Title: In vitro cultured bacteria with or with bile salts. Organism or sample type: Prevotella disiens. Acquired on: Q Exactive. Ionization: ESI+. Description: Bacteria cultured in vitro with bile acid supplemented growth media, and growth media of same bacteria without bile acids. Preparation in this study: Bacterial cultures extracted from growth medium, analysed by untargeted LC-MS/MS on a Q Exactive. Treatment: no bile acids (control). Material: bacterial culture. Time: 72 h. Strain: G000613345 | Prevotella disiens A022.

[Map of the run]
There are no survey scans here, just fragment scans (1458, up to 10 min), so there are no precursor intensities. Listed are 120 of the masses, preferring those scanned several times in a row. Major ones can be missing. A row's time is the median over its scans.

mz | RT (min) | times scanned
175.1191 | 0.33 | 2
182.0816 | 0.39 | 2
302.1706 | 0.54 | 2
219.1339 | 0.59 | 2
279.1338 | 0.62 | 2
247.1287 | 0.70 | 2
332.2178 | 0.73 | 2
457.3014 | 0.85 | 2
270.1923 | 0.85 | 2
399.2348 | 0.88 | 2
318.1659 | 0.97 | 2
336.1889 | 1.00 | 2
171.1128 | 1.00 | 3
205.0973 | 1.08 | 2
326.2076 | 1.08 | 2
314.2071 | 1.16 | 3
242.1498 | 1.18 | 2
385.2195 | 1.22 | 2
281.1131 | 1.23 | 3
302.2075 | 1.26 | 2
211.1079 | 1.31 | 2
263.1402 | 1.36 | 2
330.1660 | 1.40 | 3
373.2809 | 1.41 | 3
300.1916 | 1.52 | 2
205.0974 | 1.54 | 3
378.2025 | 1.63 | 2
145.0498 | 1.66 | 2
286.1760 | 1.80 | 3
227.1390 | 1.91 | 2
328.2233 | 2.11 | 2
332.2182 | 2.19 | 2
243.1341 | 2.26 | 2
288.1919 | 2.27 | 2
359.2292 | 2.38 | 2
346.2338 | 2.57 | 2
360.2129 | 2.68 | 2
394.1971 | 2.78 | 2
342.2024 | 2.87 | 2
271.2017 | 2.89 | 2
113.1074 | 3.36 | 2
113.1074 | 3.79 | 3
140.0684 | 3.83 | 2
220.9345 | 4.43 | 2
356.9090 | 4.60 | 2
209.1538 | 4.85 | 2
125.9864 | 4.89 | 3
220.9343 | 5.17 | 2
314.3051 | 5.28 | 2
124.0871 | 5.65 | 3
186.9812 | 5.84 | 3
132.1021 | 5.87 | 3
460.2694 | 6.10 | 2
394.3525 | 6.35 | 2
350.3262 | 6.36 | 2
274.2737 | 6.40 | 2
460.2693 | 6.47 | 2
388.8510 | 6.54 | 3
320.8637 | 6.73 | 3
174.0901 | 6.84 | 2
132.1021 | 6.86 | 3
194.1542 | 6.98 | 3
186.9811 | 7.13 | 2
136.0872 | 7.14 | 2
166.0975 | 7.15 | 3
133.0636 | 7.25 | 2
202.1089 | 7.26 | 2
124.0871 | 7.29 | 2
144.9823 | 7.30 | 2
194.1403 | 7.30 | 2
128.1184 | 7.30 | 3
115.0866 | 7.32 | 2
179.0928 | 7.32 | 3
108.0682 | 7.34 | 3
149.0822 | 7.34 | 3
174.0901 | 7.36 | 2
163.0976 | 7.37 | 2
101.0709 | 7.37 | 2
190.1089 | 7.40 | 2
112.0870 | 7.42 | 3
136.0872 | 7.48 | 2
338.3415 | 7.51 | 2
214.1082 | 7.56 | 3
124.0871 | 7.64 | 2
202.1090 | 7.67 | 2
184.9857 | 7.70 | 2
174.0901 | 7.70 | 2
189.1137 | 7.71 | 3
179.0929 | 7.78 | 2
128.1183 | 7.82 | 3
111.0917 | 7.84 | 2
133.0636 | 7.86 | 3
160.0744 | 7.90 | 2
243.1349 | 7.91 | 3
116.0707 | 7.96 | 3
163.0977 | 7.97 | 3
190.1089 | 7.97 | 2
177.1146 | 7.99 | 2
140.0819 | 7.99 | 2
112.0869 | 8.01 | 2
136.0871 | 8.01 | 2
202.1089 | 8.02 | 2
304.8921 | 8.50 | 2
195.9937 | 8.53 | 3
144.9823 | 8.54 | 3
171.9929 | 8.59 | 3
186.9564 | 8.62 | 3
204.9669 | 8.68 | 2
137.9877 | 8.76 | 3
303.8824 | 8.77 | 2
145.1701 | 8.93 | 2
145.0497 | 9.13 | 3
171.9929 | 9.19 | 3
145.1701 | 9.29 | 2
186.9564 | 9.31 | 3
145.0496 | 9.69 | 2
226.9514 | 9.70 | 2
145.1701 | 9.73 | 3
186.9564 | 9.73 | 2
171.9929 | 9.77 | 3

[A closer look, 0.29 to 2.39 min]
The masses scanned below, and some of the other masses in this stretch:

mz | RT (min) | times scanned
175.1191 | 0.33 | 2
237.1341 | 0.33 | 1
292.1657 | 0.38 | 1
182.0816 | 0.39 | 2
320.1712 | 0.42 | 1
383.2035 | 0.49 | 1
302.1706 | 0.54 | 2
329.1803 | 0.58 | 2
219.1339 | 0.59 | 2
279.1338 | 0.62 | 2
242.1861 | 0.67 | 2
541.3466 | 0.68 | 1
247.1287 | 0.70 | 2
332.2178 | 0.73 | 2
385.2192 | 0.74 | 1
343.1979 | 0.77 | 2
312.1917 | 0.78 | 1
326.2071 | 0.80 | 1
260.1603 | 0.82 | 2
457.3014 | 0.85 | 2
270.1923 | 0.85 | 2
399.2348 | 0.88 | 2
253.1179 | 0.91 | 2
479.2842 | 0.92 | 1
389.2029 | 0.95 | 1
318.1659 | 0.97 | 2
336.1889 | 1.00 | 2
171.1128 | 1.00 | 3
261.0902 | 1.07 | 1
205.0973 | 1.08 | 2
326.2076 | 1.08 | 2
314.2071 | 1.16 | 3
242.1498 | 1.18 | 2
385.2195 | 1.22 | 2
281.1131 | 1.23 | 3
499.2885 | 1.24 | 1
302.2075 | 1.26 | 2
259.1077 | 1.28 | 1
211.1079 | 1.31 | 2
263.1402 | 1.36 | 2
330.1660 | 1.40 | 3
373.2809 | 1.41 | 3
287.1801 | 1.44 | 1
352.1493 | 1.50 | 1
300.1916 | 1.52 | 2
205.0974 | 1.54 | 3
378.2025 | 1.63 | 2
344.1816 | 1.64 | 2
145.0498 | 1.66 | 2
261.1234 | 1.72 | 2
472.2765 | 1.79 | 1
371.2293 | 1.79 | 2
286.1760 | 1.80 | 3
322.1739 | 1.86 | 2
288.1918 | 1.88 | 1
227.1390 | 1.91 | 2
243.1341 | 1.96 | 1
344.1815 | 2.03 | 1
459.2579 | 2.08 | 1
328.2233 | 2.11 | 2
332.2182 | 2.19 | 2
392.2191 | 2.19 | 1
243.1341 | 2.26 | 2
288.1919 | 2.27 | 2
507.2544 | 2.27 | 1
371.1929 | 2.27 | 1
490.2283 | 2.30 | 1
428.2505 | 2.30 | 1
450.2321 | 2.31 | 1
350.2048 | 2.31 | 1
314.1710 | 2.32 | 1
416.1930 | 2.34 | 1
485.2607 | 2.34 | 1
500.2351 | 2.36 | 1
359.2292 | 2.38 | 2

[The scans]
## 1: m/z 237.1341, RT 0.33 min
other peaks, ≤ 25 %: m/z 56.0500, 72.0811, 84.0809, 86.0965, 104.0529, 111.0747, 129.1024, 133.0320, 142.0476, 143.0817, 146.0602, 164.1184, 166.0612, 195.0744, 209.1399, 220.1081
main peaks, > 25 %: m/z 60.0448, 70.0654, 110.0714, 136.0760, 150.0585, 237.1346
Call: Best ion formula, uncertain: C11H17N4O2+.
Assigned peaks:
  237.1346 C11H17N4O2+ (precursor)
  220.1081 C11H14N3O2+ (loss of NH3)
  209.1399 C10H17N4O+ (loss of CO)
  166.0612 C7H8N3O2+ (loss of C4H9N)
  164.1184 C9H14N3+ (loss of C2H3NO2)
  146.0602 C9H8NO+ (loss of C2H9N3O)
  143.0817 C6H11N2O2+ (loss of C5H6N2)
  136.0760 C8H10NO+ (loss of C3H7N3O)
  129.1024 C6H13N2O+ (loss of C5H4N2O)
  110.0714 C5H8N3+ (loss of C6H9NO2)
  86.0965 C5H12N+ (loss of C6H5N3O2)
  84.0809 C5H10N+ (loss of C6H7N3O2)
  72.0811 C4H10N+ (loss of C7H7N3O2)
  70.0654 C4H8N+ (loss of C7H9N3O2)
  60.0448 C2H6NO+ (loss of C9H11N3O)
  56.0500 C3H6N+ (loss of C8H11N3O2)
Candidates for C11H18N4O3 [M+H-H2O]+, with the chance of each:
  histidyl-dl-valine, CC(C)C(NC(=O)C(N)Cc1cnc[nH]1)C(=O)O (0.22)
  something else (0.78)

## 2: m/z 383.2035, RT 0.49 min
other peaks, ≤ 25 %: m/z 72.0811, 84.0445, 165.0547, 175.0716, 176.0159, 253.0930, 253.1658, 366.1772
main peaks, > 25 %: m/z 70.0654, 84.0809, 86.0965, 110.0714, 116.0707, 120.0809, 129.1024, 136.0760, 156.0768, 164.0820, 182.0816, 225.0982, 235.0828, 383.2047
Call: Best ion formula, uncertain: C16H27N6O5+.
Assigned peaks:
  383.2047 C16H27N6O5+ (precursor)
  366.1772 C16H24N5O5+ (loss of NH3)
  253.1658 C12H21N4O2+ (loss of C4H6N2O3)
  253.0930 C10H13N4O4+ (loss of C6H14N2O)
  235.0828 C10H11N4O3+ (loss of C6H16N2O2)
  225.0982 C9H13N4O3+ (loss of C7H14N2O2)
  182.0816 C9H12NO3+
  175.0716 C6H11N2O4+
  165.0547 C9H9O3+
  164.0820 C8H10N3O+
  156.0768 C6H10N3O2+
  136.0760 C8H10NO+
  129.1024 C6H13N2O+
  120.0809 C8H10N+
  116.0707 C5H10NO2+
  110.0714 C5H8N3+
  86.0965 C5H12N+
  84.0809 C5H10N+
  84.0445 C4H6NO+
  72.0811 C4H10N+
  70.0654 C4H8N+
Candidates for C16H26N6O5 [M+H]+, with the chance of each:
  CC(C)CC(N)C(=O)NC(CC(N)=O)C(=O)NC(Cc1cnc[nH]1)C(=O)O (0.20)
  CCC(C)C(N)C(=O)NC(CC(N)=O)C(=O)NC(Cc1cnc[nH]1)C(=O)O (0.06)
  CCC(C)C(NC(=O)C(N)CC(N)=O)C(=O)NC(Cc1cnc[nH]1)C(=O)O (0.05)
  CC(C)CC(NC(=O)C(N)CC(N)=O)C(=O)NC(Cc1cnc[nH]1)C(=O)O (0.04)
  something else (0.65)

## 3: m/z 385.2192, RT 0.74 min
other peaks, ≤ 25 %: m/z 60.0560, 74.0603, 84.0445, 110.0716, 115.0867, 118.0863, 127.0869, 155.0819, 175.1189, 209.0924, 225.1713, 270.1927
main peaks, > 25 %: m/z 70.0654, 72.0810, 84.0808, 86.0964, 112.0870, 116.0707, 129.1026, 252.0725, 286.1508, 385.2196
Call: Best ion formula, uncertain: C16H29N6O5+.
Assigned peaks:
  385.2196 C16H29N6O5+ (precursor)
  286.1508 C11H20N5O4+ (loss of C5H9NO)
  270.1927 C12H24N5O2+ (loss of C4H5NO3)
  225.1713 C11H21N4O+ (loss of C5H8N2O4)
  209.0924 C10H13N2O3+ (loss of C6H16N4O2)
  175.1189 C6H15N4O2+
  155.0819 C7H11N2O2+
  129.1026 C6H13N2O+
  127.0869 C6H11N2O+
  118.0863 C5H12NO2+
  116.0707 C5H10NO2+
  115.0867 C5H11N2O+
  112.0870 C5H10N3+
  110.0716 C5H8N3+
  86.0964 C5H12N+
  84.0808 C5H10N+
  84.0445 C4H6NO+
  74.0603 C3H8NO+
  72.0810 C4H10N+
  70.0654 C4H8N+

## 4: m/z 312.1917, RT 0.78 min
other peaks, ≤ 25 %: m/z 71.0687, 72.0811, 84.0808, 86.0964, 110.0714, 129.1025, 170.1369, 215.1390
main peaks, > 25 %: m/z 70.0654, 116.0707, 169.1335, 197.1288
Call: [M+H]+ of C15H25N3O4; a weak lead is Pro-Val-Pro, CC(C)C(NC(=O)C1CCCN1)C(=O)N1CCCC1C(=O)O or something close to it.
Assigned peaks:
  215.1390 C10H19N2O3+ (loss of C5H7NO)
  197.1288 C10H17N2O2+ (loss of C5H9NO2)
  169.1335 C9H17N2O+ (loss of C6H9NO3)
  129.1025 C6H13N2O+ (loss of C9H13NO3)
  116.0707 C5H10NO2+ (loss of C10H16N2O2)
  110.0714 C5H8N3+
  86.0964 C5H12N+
  84.0808 C5H10N+
  72.0811 C4H10N+
  70.0654 C4H8N+

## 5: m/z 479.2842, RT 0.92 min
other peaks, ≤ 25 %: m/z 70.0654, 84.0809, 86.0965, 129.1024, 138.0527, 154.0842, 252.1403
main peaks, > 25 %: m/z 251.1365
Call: Composition C22H40N4NaO6+; not identified further. This scan alone may not settle the call.
Assigned peaks:
  251.1365 C11H20N2NaO3+
  154.0842 C6H13NNaO2+
  138.0527 C5H9NNaO2+
  129.1024 C6H13N2O+
  86.0965 C5H12N+
  84.0809 C5H10N+
  70.0654 C4H8N+

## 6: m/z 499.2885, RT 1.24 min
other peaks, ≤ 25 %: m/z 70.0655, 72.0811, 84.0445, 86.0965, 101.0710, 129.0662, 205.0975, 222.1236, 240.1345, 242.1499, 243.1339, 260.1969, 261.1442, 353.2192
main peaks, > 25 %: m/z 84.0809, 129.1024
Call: Likely formula C22H38N6O7 ([M+H]+, ion C22H39N6O7+).
Assigned peaks:
  353.2192 C17H29N4O4+ (loss of C5H10N2O3)
  261.1442 C11H21N2O5+
  260.1969 C12H26N3O3+
  243.1339 C11H19N2O4+
  242.1499 C11H20N3O3+
  240.1345 C11H18N3O3+
  222.1236 C11H16N3O2+
  205.0975 C11H13N2O2+
  129.1024 C6H13N2O+
  129.0662 C5H9N2O2+
  101.0710 C4H9N2O+
  86.0965 C5H12N+
  84.0809 C5H10N+
  84.0445 C4H6NO+
  72.0811 C4H10N+
  70.0655 C4H8N+

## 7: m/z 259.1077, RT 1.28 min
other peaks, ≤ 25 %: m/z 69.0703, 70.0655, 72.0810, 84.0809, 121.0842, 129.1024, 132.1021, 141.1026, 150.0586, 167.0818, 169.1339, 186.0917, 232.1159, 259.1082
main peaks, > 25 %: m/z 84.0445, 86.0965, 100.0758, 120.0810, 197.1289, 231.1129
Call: Composition C14H15N2O3+; not identified further. Likely class: Carboxylic acids and derivatives.
Assigned peaks:
  259.1082 C14H15N2O3+ (precursor)
  231.1129 C13H15N2O2+ (loss of CO)
  186.0917 C12H12NO+ (loss of C2H3NO2)
  167.0818 C8H11N2O2+ (loss of C6H4O)
  120.0810 C8H10N+ (loss of C6H5NO3)
  100.0758 C5H10NO+ (loss of C9H5NO2)
  84.0809 C5H10N+ (loss of C9H5NO3)
  84.0445 C4H6NO+ (loss of C10H9NO2)
  72.0810 C4H10N+ (loss of C10H5NO3)
  70.0655 C4H8N+ (loss of C10H7NO3)
  69.0703 C5H9+ (loss of C9H6N2O3)
Candidates for C14H16N2O4 [M+H-H2O]+, with the chance of each:
  3-(5-benzyl-3,6-dioxopiperazin-2-yl)propanoic acid, O=C(O)CCC1NC(=O)C(Cc2ccccc2)NC1=O (0.41)
  something else (0.59)

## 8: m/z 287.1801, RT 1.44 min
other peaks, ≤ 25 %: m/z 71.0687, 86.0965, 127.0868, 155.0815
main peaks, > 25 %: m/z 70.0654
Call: Best ion formula, uncertain: C13H24N3O4+. What was isolated is the M+1 isotope of that ion.

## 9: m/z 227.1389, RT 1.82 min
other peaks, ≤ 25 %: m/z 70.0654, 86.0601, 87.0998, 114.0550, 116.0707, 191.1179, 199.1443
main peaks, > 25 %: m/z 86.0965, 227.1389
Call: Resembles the [M+H]+ spectrum of Leu-Glu (CC(C)CC(N)C(=O)NC(CCC(=O)O)C(=O)O, m/z 261.1445); the precursor differs by -H2O2. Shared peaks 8, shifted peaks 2. That gives C11H18N2O3 ([M+H]+). The scaffold is a hypothesis.
Assigned peaks:
  227.1389 C11H19N2O3+ (precursor)
  116.0707 C5H10NO2+ (loss of C6H9NO)
  114.0550 C5H8NO2+ (loss of C6H11NO)
  86.0965 C5H12N+ (loss of C6H7NO3)
  70.0654 C4H8N+ (loss of C7H11NO3)

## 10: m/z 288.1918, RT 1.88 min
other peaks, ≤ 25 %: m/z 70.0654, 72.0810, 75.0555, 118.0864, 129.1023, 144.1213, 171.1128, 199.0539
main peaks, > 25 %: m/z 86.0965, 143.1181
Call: Likely formula C13H25N3O4 ([M+H]+, ion C13H26N3O4+).
Assigned peaks:
  171.1128 C8H15N2O2+ (loss of C5H11NO2)
  143.1181 C7H15N2O+ (loss of C6H11NO3)
  129.1023 C6H13N2O+ (loss of C7H13NO3)
  118.0864 C5H12NO2+ (loss of C8H14N2O2)
  86.0965 C5H12N+
  75.0555 C2H7N2O+
  72.0810 C4H10N+
  70.0654 C4H8N+
Candidates for C13H25N3O4 [M+H]+, with the chance of each:
  Gly-Ile-Val, CCC(C)C(NC(=O)CN)C(=O)NC(C(=O)O)C(C)C (0.23)
  Gly-Leu-Val, CC(C)CC(NC(=O)CN)C(=O)NC(C(=O)O)C(C)C (0.07)
  something else (0.70)

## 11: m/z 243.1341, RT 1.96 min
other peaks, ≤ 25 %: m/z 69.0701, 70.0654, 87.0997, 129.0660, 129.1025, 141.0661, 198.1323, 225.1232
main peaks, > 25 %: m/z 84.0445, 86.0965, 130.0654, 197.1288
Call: Likely formula C11H18N2O4 ([M+H]+, ion C11H19N2O4+).
Assigned peaks:
  225.1232 C11H17N2O3+ (loss of H2O)
  197.1288 C10H17N2O2+ (loss of CH2O2)
  141.0661 C6H9N2O2+ (loss of C5H10O2)
  130.0654 C9H8N+
  129.1025 C6H13N2O+ (loss of C5H6O3)
  129.0660 C5H9N2O2+ (loss of C6H10O2)
  86.0965 C5H12N+ (loss of C6H7NO4)
  84.0445 C4H6NO+ (loss of C7H13NO3)
  70.0654 C4H8N+ (loss of C7H11NO4)
  69.0701 C5H9+ (loss of C6H10N2O4)
Candidates for C11H18N2O4 [M+H]+, with the chance of each:
  3-(5-butan-2-yl-3,6-dioxopiperazin-2-yl)propanoic acid, CCC(C)C1NC(=O)C(CCC(=O)O)NC1=O (0.07)
  PyroglutamylIsoleucine, CCC(C)C(NC(=O)C1CCC(=O)N1)C(=O)O (0.06)
  Pyroglutamylleucine, CC(C)CC(NC(=O)C1CCC(=O)N1)C(=O)O (0.05)
  something else (0.82)

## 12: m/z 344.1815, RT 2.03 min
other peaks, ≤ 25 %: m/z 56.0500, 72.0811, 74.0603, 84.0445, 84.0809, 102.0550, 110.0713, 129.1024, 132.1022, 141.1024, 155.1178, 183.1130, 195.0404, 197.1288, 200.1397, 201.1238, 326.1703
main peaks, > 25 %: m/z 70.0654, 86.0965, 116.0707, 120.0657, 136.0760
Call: Composition C15H26N3O6+; not identified further.
Assigned peaks:
  326.1703 C15H24N3O5+ (loss of H2O)
  201.1238 C9H17N2O3+ (loss of C6H9NO3)
  200.1397 C9H18N3O2+ (loss of C6H8O4)
  197.1288 C10H17N2O2+ (loss of C5H9NO4)
  183.1130 C9H15N2O2+ (loss of C6H11NO4)
  155.1178 C8H15N2O+ (loss of C7H11NO5)
  141.1024 C7H13N2O+
  136.0760 C8H10NO+
  132.1022 C6H14NO2+
  129.1024 C6H13N2O+
  120.0657 C4H10NO3+
  116.0707 C5H10NO2+
  110.0713 C5H8N3+
  102.0550 C4H8NO2+
  86.0965 C5H12N+
  84.0809 C5H10N+
  84.0445 C4H6NO+
  74.0603 C3H8NO+
  72.0811 C4H10N+
  70.0654 C4H8N+
  56.0500 C3H6N+

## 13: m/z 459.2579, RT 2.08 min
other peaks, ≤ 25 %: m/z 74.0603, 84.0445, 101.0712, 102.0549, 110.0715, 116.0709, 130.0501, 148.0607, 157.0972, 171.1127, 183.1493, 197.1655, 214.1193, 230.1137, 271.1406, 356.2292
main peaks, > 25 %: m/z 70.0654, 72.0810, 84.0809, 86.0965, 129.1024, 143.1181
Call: Small ions: 171.1127 C8H15N2O2+, 157.0972 C7H13N2O2+, 148.0607 C5H10NO4+, 143.1181 C7H15N2O+, 130.0501 C5H8NO3+, 129.1024 C6H13N2O+, 116.0709 C5H10NO2+, 110.0715 C5H8N3+, 102.0549 C4H8NO2+, 101.0712 C4H9N2O+, 86.0965 C5H12N+, 84.0809 C5H10N+, 84.0445 C4H6NO+, 74.0603 C3H8NO+, 72.0810 C4H10N+, 70.0654 C4H8N+.

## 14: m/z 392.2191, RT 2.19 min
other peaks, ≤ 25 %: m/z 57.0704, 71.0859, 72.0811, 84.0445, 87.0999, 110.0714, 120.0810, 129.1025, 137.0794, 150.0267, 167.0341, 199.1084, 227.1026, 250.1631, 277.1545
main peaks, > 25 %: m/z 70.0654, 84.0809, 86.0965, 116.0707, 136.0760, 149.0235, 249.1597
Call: [M+H]+ of C20H29N3O5; a weak lead is Ile-Tyr-Pro, CCC(C)C(N)C(=O)NC(Cc1ccc(O)cc1)C(=O)N1CCCC1C(=O)O or something close to it.
Assigned peaks:
  277.1545 C15H21N2O3+ (loss of C5H9NO2)
  249.1597 C14H21N2O2+ (loss of C6H9NO3)
  227.1026 C10H15N2O4+ (loss of C10H15NO)
  199.1084 C9H15N2O3+ (loss of C11H15NO2)
  167.0341 C8H7O4+
  149.0235 C8H5O3+
  136.0760 C8H10NO+
  129.1025 C6H13N2O+
  120.0810 C8H10N+
  116.0707 C5H10NO2+
  110.0714 C5H8N3+
  86.0965 C5H12N+
  84.0809 C5H10N+
  84.0445 C4H6NO+
  72.0811 C4H10N+
  71.0859 C5H11+
  70.0654 C4H8N+
  57.0704 C4H9+
Candidates for C20H29N3O5 [M+H]+, with the chance of each:
  Ile-Tyr-Pro, CCC(C)C(N)C(=O)NC(Cc1ccc(O)cc1)C(=O)N1CCCC1C(=O)O (0.11)
  Leu-Tyr-Pro, CC(C)CC(N)C(=O)NC(Cc1ccc(O)cc1)C(=O)N1CCCC1C(=O)O (0.09)
  something else (0.80)

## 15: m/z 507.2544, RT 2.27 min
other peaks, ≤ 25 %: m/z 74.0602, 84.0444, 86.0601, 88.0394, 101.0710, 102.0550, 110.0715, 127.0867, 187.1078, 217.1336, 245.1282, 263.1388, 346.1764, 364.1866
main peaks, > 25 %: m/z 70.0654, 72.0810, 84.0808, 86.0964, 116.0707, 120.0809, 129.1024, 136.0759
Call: Tentative formulas, best first: C22H39N2O11+, score 0.65. Under C22H39N2O11+: assigned product ions: 263.1388 C14H19N2O3+, 245.1282 C14H17N2O2+, 217.1336 C13H17N2O+, 187.1078 C8H15N2O3+, 136.0759 C8H10NO+, 129.1024 C6H13N2O+, 127.0867 C6H11N2O+, 120.0809 C8H10N+, 116.0707 C5H10NO2+, 102.0550 C4H8NO2+, 101.0710 C4H9N2O+, 88.0394 C3H6NO2+, 86.0964 C5H12N+, 86.0601 C4H8NO+, 84.0808 C5H10N+, 84.0444 C4H6NO+, 74.0602 C3H8NO+, 72.0810 C4H10N+, 70.0654 C4H8N+.

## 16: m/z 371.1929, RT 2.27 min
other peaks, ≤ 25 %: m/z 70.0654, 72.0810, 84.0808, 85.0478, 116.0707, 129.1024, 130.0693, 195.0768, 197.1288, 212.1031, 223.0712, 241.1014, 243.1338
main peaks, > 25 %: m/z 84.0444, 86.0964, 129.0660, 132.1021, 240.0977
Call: Likely formula C16H26N4O6 ([M+H]+, ion C16H27N4O6+).
Assigned peaks:
  243.1338 C11H19N2O4+ (loss of C5H8N2O2)
  240.0977 C10H14N3O4+ (loss of C6H13NO2)
  223.0712 C10H11N2O4+ (loss of C6H16N2O2)
  212.1031 C9H14N3O3+ (loss of C7H13NO3)
  197.1288 C10H17N2O2+ (loss of C6H10N2O4)
  195.0768 C9H11N2O3+ (loss of C7H16N2O3)
  132.1021 C6H14NO2+
  129.1024 C6H13N2O+
  129.0660 C5H9N2O2+
  116.0707 C5H10NO2+
  86.0964 C5H12N+
  84.0808 C5H10N+
  84.0444 C4H6NO+
  72.0810 C4H10N+
  70.0654 C4H8N+
Candidates for C16H26N4O6 [M+H]+, with the chance of each:
  CC(C)CC(NC(=O)C(CCC(N)=O)NC(=O)C1CCC(=O)N1)C(=O)O (in silico) (0.09)
  CCC(C)C(NC(=O)C(CCC(N)=O)NC(=O)C1CCC(=O)N1)C(=O)O (in silico) (0.03)
  something else (0.88)

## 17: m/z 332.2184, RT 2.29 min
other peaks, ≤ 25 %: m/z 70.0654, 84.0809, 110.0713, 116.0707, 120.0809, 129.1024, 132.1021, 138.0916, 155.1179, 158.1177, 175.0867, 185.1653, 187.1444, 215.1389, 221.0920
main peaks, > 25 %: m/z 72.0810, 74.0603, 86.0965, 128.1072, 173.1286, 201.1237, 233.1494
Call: Likely formula C15H29N3O5 ([M+H]+, ion C15H30N3O5+).
Assigned peaks:
  233.1494 C10H21N2O4+ (loss of C5H9NO)
  215.1389 C10H19N2O3+ (loss of C5H11NO2)
  201.1237 C9H17N2O3+ (loss of C6H13NO2)
  187.1444 C9H19N2O2+ (loss of C6H11NO3)
  185.1653 C10H21N2O+ (loss of C5H9NO4)
  175.0867 C10H11N2O+
  173.1286 C8H17N2O2+ (loss of C7H13NO3)
  158.1177 C8H16NO2+ (loss of C7H14N2O3)
  155.1179 C8H15N2O+ (loss of C7H15NO4)
  138.0916 C8H12NO+ (loss of C7H18N2O4)
  132.1021 C6H14NO2+
  129.1024 C6H13N2O+
  128.1072 C7H14NO+
  120.0809 C8H10N+
  116.0707 C5H10NO2+
  110.0713 C5H8N3+
  86.0965 C5H12N+
  84.0809 C5H10N+
  74.0603 C3H8NO+
  72.0810 C4H10N+
  70.0654 C4H8N+
Candidates for C15H29N3O5 [M+H]+, with the chance of each:
  Leu-Thr-Val, CC(C)CC(N)C(=O)NC(C(=O)NC(C(=O)O)C(C)C)C(C)O (0.07)
  Val-Thr-Leu, CC(C)CC(NC(=O)C(NC(=O)C(N)C(C)C)C(C)O)C(=O)O (0.07)
  something else (0.86)

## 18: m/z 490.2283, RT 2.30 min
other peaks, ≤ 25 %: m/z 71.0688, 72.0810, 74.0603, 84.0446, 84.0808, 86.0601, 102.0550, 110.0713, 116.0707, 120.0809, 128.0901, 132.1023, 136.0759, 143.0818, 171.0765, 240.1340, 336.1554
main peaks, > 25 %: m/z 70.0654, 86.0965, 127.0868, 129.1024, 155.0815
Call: Likely formula C23H31N5O7 ([M+H]+, ion C23H32N5O7+). This scan alone may not settle the call.
Assigned peaks:
  336.1554 C16H22N3O5+ (loss of C7H10N2O2)
  240.1340 C11H18N3O3+
  171.0765 C7H11N2O3+
  155.0815 C7H11N2O2+
  143.0818 C6H11N2O2+
  136.0759 C8H10NO+
  132.1023 C6H14NO2+
  129.1024 C6H13N2O+
  127.0868 C6H11N2O+
  120.0809 C8H10N+
  116.0707 C5H10NO2+
  110.0713 C5H8N3+
  102.0550 C4H8NO2+
  86.0965 C5H12N+
  86.0601 C4H8NO+
  84.0808 C5H10N+
  84.0446 C4H6NO+
  74.0603 C3H8NO+
  72.0810 C4H10N+
  70.0654 C4H8N+
Candidates for C23H31N5O7 [M+H]+, with the chance of each:
  NCC(=O)N1CCCC1C(=O)N1CC(O)CC1C(=O)NCC(=O)NC(Cc1ccccc1)C(=O)O (in silico) (0.17)
  something else (0.83)

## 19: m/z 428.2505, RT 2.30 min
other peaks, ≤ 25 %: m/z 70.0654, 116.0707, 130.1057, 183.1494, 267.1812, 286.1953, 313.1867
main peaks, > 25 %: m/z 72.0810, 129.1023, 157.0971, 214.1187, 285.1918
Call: [M+H]+ of C19H33N5O6; a weak lead is CC(C)C(NC(=O)CN)C(=O)NCC(=O)NC(C(=O)N1CCCC1C(=O)O)C(C)C or something close to it.
Assigned peaks:
  313.1867 C14H25N4O4+ (loss of C5H9NO2)
  285.1918 C13H25N4O3+ (loss of C6H9NO3)
  214.1187 C9H16N3O3+
  183.1494 C10H19N2O+
  157.0971 C7H13N2O2+
  129.1023 C6H13N2O+
  116.0707 C5H10NO2+
  72.0810 C4H10N+
  70.0654 C4H8N+

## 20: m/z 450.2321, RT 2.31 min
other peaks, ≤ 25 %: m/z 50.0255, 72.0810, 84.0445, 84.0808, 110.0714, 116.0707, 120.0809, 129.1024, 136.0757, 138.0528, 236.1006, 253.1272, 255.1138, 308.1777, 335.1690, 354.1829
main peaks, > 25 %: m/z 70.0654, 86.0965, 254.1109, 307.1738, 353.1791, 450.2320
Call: Appears at about the same time as scan 19, and together they fit one molecule, C19H33N5O6, as [M+H]+ there and [M+Na]+ here. So this ion is probably C19H33N5NaO6+.
Assigned peaks:
  450.2320 C19H33N5NaO6+ (precursor)
  353.1791 C14H26N4NaO5+ (loss of C5H7NO)
  335.1690 C14H24N4NaO4+ (loss of C5H9NO2)
  307.1738 C13H24N4NaO3+ (loss of C6H9NO3)
  254.1109 C9H17N3NaO4+ (loss of C10H16N2O2)
  253.1272 C9H18N4NaO3+ (loss of C10H15NO3)
  236.1006 C9H15N3NaO3+
  138.0528 C5H9NNaO2+
  136.0757 C8H10NO+
  129.1024 C6H13N2O+
  120.0809 C8H10N+
  116.0707 C5H10NO2+
  110.0714 C5H8N3+
  86.0965 C5H12N+
  84.0808 C5H10N+
  84.0445 C4H6NO+
  72.0810 C4H10N+
  70.0654 C4H8N+
Candidates for C19H33N5O6 [M+Na]+, with the chance of each:
  CC(C)C(N)C(=O)N1CCCC1C(=O)NCC(=O)NC(C(=O)NCC(=O)O)C(C)C (0.14)
  something else (0.86)

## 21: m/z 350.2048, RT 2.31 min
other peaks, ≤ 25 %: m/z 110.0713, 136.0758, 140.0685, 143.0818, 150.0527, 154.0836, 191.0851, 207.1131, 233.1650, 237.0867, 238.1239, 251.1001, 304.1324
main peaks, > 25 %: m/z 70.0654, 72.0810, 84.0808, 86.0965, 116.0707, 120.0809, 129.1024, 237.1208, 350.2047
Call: Best ion formula, uncertain: C16H29N3NaO4+. This spectrum alone may not be enough to confirm it.
Assigned peaks:
  350.2047 C16H29N3NaO4+ (precursor)
  251.1001 C10H16N2NaO4+ (loss of C6H13N)
  237.1208 C10H18N2NaO3+ (loss of C6H11NO)
  233.1650 C14H21N2O+
  207.1131 C11H15N2O2+
  191.0851 C15H11+
  154.0836 C6H13NNaO2+ (loss of C10H16N2O2)
  150.0527 C6H9NNaO2+
  143.0818 C6H11N2O2+
  140.0685 C5H11NNaO2+
  136.0758 C8H10NO+
  129.1024 C6H13N2O+
  120.0809 C8H10N+
  116.0707 C5H10NO2+
  110.0713 C5H8N3+
  86.0965 C5H12N+
  84.0808 C5H10N+
  72.0810 C4H10N+
  70.0654 C4H8N+

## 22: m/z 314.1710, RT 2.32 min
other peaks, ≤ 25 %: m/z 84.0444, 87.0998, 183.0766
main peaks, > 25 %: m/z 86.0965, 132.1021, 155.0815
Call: Likely formula C14H23N3O5 ([M+H]+, ion C14H24N3O5+).
Assigned peaks:
  183.0766 C8H11N2O3+ (loss of C6H13NO2)
  155.0815 C7H11N2O2+ (loss of C7H13NO3)
  132.1021 C6H14NO2+ (loss of C8H10N2O3)
  86.0965 C5H12N+
  84.0444 C4H6NO+
Candidates for C14H23N3O5 [M+H]+, with the chance of each:
  CCC(C)C(NC(=O)C(C)NC(=O)C1CCC(=O)N1)C(=O)O (in silico) (0.08)
  CC(C)CC(NC(=O)C(C)NC(=O)C1CCC(=O)N1)C(=O)O (in silico) (0.03)
  something else (0.89)

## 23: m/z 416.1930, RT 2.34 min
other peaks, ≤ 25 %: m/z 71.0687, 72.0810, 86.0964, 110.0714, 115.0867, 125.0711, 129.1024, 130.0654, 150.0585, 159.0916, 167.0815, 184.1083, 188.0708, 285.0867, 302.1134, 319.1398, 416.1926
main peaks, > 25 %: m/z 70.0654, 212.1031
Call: [M+H]+ of C20H25N5O5; a weak lead is NC(=O)CC(NC(=O)C1CCCN1)C(=O)NC(Cc1c[nH]c2ccccc12)C(=O)O or something close to it.
Assigned peaks:
  416.1926 C20H26N5O5+ (precursor)
  319.1398 C15H19N4O4+ (loss of C5H7NO)
  302.1134 C15H16N3O4+ (loss of C5H10N2O)
  285.0867 C15H13N2O4+ (loss of C5H13N3O)
  212.1031 C9H14N3O3+
  188.0708 C11H10NO2+
  184.1083 C8H14N3O2+
  167.0815 C8H11N2O2+
  159.0916 C10H11N2+
  130.0654 C9H8N+
  129.1024 C6H13N2O+
  125.0711 C6H9N2O+
  115.0867 C5H11N2O+
  110.0714 C5H8N3+
  86.0964 C5H12N+
  72.0810 C4H10N+
  70.0654 C4H8N+

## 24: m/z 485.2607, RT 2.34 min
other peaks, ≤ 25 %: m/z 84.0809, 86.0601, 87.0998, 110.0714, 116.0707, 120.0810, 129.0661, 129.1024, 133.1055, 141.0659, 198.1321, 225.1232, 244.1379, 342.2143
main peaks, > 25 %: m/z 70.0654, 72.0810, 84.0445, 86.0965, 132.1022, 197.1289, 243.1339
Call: Best ion formula, uncertain: C22H37N4O8+.
Assigned peaks:
  243.1339 C11H19N2O4+
  225.1232 C11H17N2O3+
  197.1289 C10H17N2O2+
  141.0659 C6H9N2O2+
  132.1022 C6H14NO2+
  129.1024 C6H13N2O+
  129.0661 C5H9N2O2+
  120.0810 C8H10N+
  116.0707 C5H10NO2+
  110.0714 C5H8N3+
  86.0965 C5H12N+
  86.0601 C4H8NO+
  84.0809 C5H10N+
  84.0445 C4H6NO+
  72.0810 C4H10N+
  70.0654 C4H8N+

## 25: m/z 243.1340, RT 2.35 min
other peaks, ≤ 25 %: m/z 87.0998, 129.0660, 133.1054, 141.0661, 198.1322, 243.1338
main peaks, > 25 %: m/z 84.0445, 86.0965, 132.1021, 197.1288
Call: Level 3: related to the [M+H]+ ion of Pyroglutamylvaline, CC(C)C(NC(=O)C1CCC(=O)N1)C(=O)O, with +CH2 (+14.0157 Da). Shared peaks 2, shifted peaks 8. That gives C11H18N2O4 ([M+H]+). Likely change: one more CH2 (methylated form or homolog). The formula is firmer than the structure.
Assigned peaks:
  243.1338 C11H19N2O4+ (precursor)
  197.1288 C10H17N2O2+ (loss of CH2O2)
  132.1021 C6H14NO2+ (loss of C5H5NO2)
  129.0660 C5H9N2O2+ (loss of C6H10O2)
  86.0965 C5H12N+ (loss of C6H7NO4)
  84.0445 C4H6NO+ (loss of C7H13NO3)

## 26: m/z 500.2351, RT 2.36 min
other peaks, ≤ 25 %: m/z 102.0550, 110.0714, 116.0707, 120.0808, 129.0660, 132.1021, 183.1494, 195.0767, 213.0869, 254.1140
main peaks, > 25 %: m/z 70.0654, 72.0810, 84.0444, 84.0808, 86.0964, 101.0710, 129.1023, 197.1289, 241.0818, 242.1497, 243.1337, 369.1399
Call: Likely formula C21H33N5O9 ([M+H]+, ion C21H34N5O9+).
Assigned peaks:
  369.1399 C15H21N4O7+ (loss of C6H13NO2)
  254.1140 C11H16N3O4+
  243.1337 C11H19N2O4+
  242.1497 C11H20N3O3+
  241.0818 C10H13N2O5+
  213.0869 C9H13N2O4+
  197.1289 C10H17N2O2+
  195.0767 C9H11N2O3+
  183.1494 C10H19N2O+
  132.1021 C6H14NO2+
  129.1023 C6H13N2O+
  129.0660 C5H9N2O2+
  120.0808 C8H10N+
  116.0707 C5H10NO2+
  110.0714 C5H8N3+
  102.0550 C4H8NO2+
  101.0710 C4H9N2O+
  86.0964 C5H12N+
  84.0808 C5H10N+
  84.0444 C4H6NO+
  72.0810 C4H10N+
  70.0654 C4H8N+

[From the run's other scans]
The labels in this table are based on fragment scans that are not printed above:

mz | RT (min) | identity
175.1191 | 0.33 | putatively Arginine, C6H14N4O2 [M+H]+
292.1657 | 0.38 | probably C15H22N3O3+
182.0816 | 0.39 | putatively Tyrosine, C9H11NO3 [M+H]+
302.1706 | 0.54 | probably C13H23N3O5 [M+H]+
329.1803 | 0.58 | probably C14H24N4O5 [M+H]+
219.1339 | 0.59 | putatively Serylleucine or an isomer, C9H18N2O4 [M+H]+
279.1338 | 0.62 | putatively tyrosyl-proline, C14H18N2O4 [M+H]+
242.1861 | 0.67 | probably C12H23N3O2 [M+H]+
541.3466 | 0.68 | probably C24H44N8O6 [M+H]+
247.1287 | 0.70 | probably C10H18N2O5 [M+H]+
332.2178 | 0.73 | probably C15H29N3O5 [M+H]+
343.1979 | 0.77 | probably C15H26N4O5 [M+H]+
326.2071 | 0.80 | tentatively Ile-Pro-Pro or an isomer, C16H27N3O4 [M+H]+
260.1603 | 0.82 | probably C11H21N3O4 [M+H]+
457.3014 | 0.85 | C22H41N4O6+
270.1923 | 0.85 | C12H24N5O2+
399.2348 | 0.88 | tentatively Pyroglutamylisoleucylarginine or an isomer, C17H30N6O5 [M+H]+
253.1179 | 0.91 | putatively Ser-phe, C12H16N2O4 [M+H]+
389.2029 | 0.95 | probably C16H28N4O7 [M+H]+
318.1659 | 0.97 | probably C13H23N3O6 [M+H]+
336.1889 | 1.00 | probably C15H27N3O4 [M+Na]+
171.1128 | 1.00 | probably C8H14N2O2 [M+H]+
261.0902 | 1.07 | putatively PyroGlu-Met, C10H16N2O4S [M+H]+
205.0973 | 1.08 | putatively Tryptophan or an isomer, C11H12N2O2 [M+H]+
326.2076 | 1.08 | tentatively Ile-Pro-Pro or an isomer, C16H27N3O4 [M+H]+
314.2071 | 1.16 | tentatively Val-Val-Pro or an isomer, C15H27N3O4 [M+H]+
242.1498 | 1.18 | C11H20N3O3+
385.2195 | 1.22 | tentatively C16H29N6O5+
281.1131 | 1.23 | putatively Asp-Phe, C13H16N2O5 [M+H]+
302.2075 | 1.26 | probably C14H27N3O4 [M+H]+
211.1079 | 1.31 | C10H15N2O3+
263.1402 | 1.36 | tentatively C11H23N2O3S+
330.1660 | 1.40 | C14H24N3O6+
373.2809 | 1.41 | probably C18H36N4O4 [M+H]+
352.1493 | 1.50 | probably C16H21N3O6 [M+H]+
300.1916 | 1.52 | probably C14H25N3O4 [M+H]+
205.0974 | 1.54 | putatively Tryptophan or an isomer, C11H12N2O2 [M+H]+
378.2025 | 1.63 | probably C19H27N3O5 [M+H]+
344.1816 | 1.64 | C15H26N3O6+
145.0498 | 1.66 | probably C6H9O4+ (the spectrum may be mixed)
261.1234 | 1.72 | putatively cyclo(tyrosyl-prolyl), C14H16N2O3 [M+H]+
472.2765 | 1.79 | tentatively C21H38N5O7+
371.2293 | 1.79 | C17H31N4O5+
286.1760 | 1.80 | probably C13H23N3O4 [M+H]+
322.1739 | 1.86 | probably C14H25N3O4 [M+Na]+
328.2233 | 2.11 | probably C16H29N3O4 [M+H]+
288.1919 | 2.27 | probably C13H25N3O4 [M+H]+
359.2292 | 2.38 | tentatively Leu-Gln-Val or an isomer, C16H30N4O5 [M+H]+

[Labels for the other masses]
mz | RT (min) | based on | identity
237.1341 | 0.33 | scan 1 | tentatively C11H17N4O2+
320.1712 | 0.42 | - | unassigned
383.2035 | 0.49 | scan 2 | tentatively C16H27N6O5+
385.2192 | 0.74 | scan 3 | tentatively C16H29N6O5+
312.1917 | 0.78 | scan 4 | tentatively Pro-Val-Pro or an isomer, C15H25N3O4 [M+H]+
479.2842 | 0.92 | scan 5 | probably C22H40N4NaO6+
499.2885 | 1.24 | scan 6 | probably C22H38N6O7 [M+H]+
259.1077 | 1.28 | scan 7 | C14H15N2O3+
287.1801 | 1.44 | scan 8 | perhaps an isotope peak of C13H24N3O4+
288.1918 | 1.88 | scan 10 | probably C13H25N3O4 [M+H]+
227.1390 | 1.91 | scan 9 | probably C11H18N2O3 [M+H]+
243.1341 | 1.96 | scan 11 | probably C11H18N2O4 [M+H]+
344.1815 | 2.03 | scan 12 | C15H26N3O6+
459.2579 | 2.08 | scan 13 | unassigned
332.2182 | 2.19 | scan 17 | probably C15H29N3O5 [M+H]+
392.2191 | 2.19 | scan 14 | tentatively Ile-Tyr-Pro or an isomer, C20H29N3O5 [M+H]+
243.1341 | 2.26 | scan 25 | probably C11H18N2O4 [M+H]+
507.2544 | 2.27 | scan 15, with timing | probably [M+NH4]+ of the molecule that gives 490.2283 (C23H31N5O7)
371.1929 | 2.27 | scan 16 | probably C16H26N4O6 [M+H]+
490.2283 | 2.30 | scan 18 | probably C23H31N5O7 [M+H]+
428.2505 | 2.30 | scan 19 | tentatively CC(C)C(NC(=O)CN)C(=O)NCC(=O)NC(C(=O)N1CCCC1C(=O)O)C(C)C or an isomer, C19H33N5O6 [M+H]+
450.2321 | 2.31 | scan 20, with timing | probably [M+Na]+ of the molecule that gives 428.2505 (C19H33N5O6)
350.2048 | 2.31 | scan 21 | tentatively C16H29N3NaO4+
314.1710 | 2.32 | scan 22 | probably C14H23N3O5 [M+H]+
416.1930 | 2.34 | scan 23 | tentatively NC(=O)CC(NC(=O)C1CCCN1)C(=O)NC(Cc1c[nH]c2ccccc12)C(=O)O or an isomer, C20H25N5O5 [M+H]+
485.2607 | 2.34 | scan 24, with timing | probably [2M+H]+ of the molecule that gives 243.1341 (C11H18N2O4)
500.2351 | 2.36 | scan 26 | probably C21H33N5O9 [M+H]+

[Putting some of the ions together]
- At 2.26 min, 2 masses probably come from one molecule, C11H18N2O4: 243.1341 [M+H]+ and 485.2607 [2M+H]+.
- At 2.30 min, 2 masses probably come from one molecule, C23H31N5O7: 490.2283 [M+H]+ and 507.2544 [M+NH4]+.
- At 2.30 min, 2 masses probably come from one molecule, tentatively CC(C)C(NC(=O)CN)C(=O)NCC(=O)NC(C(=O)N1CCCC1C(=O)O)C(C)C or an isomer (C19H33N5O6): 428.2505 [M+H]+ and 450.2321 [M+Na]+.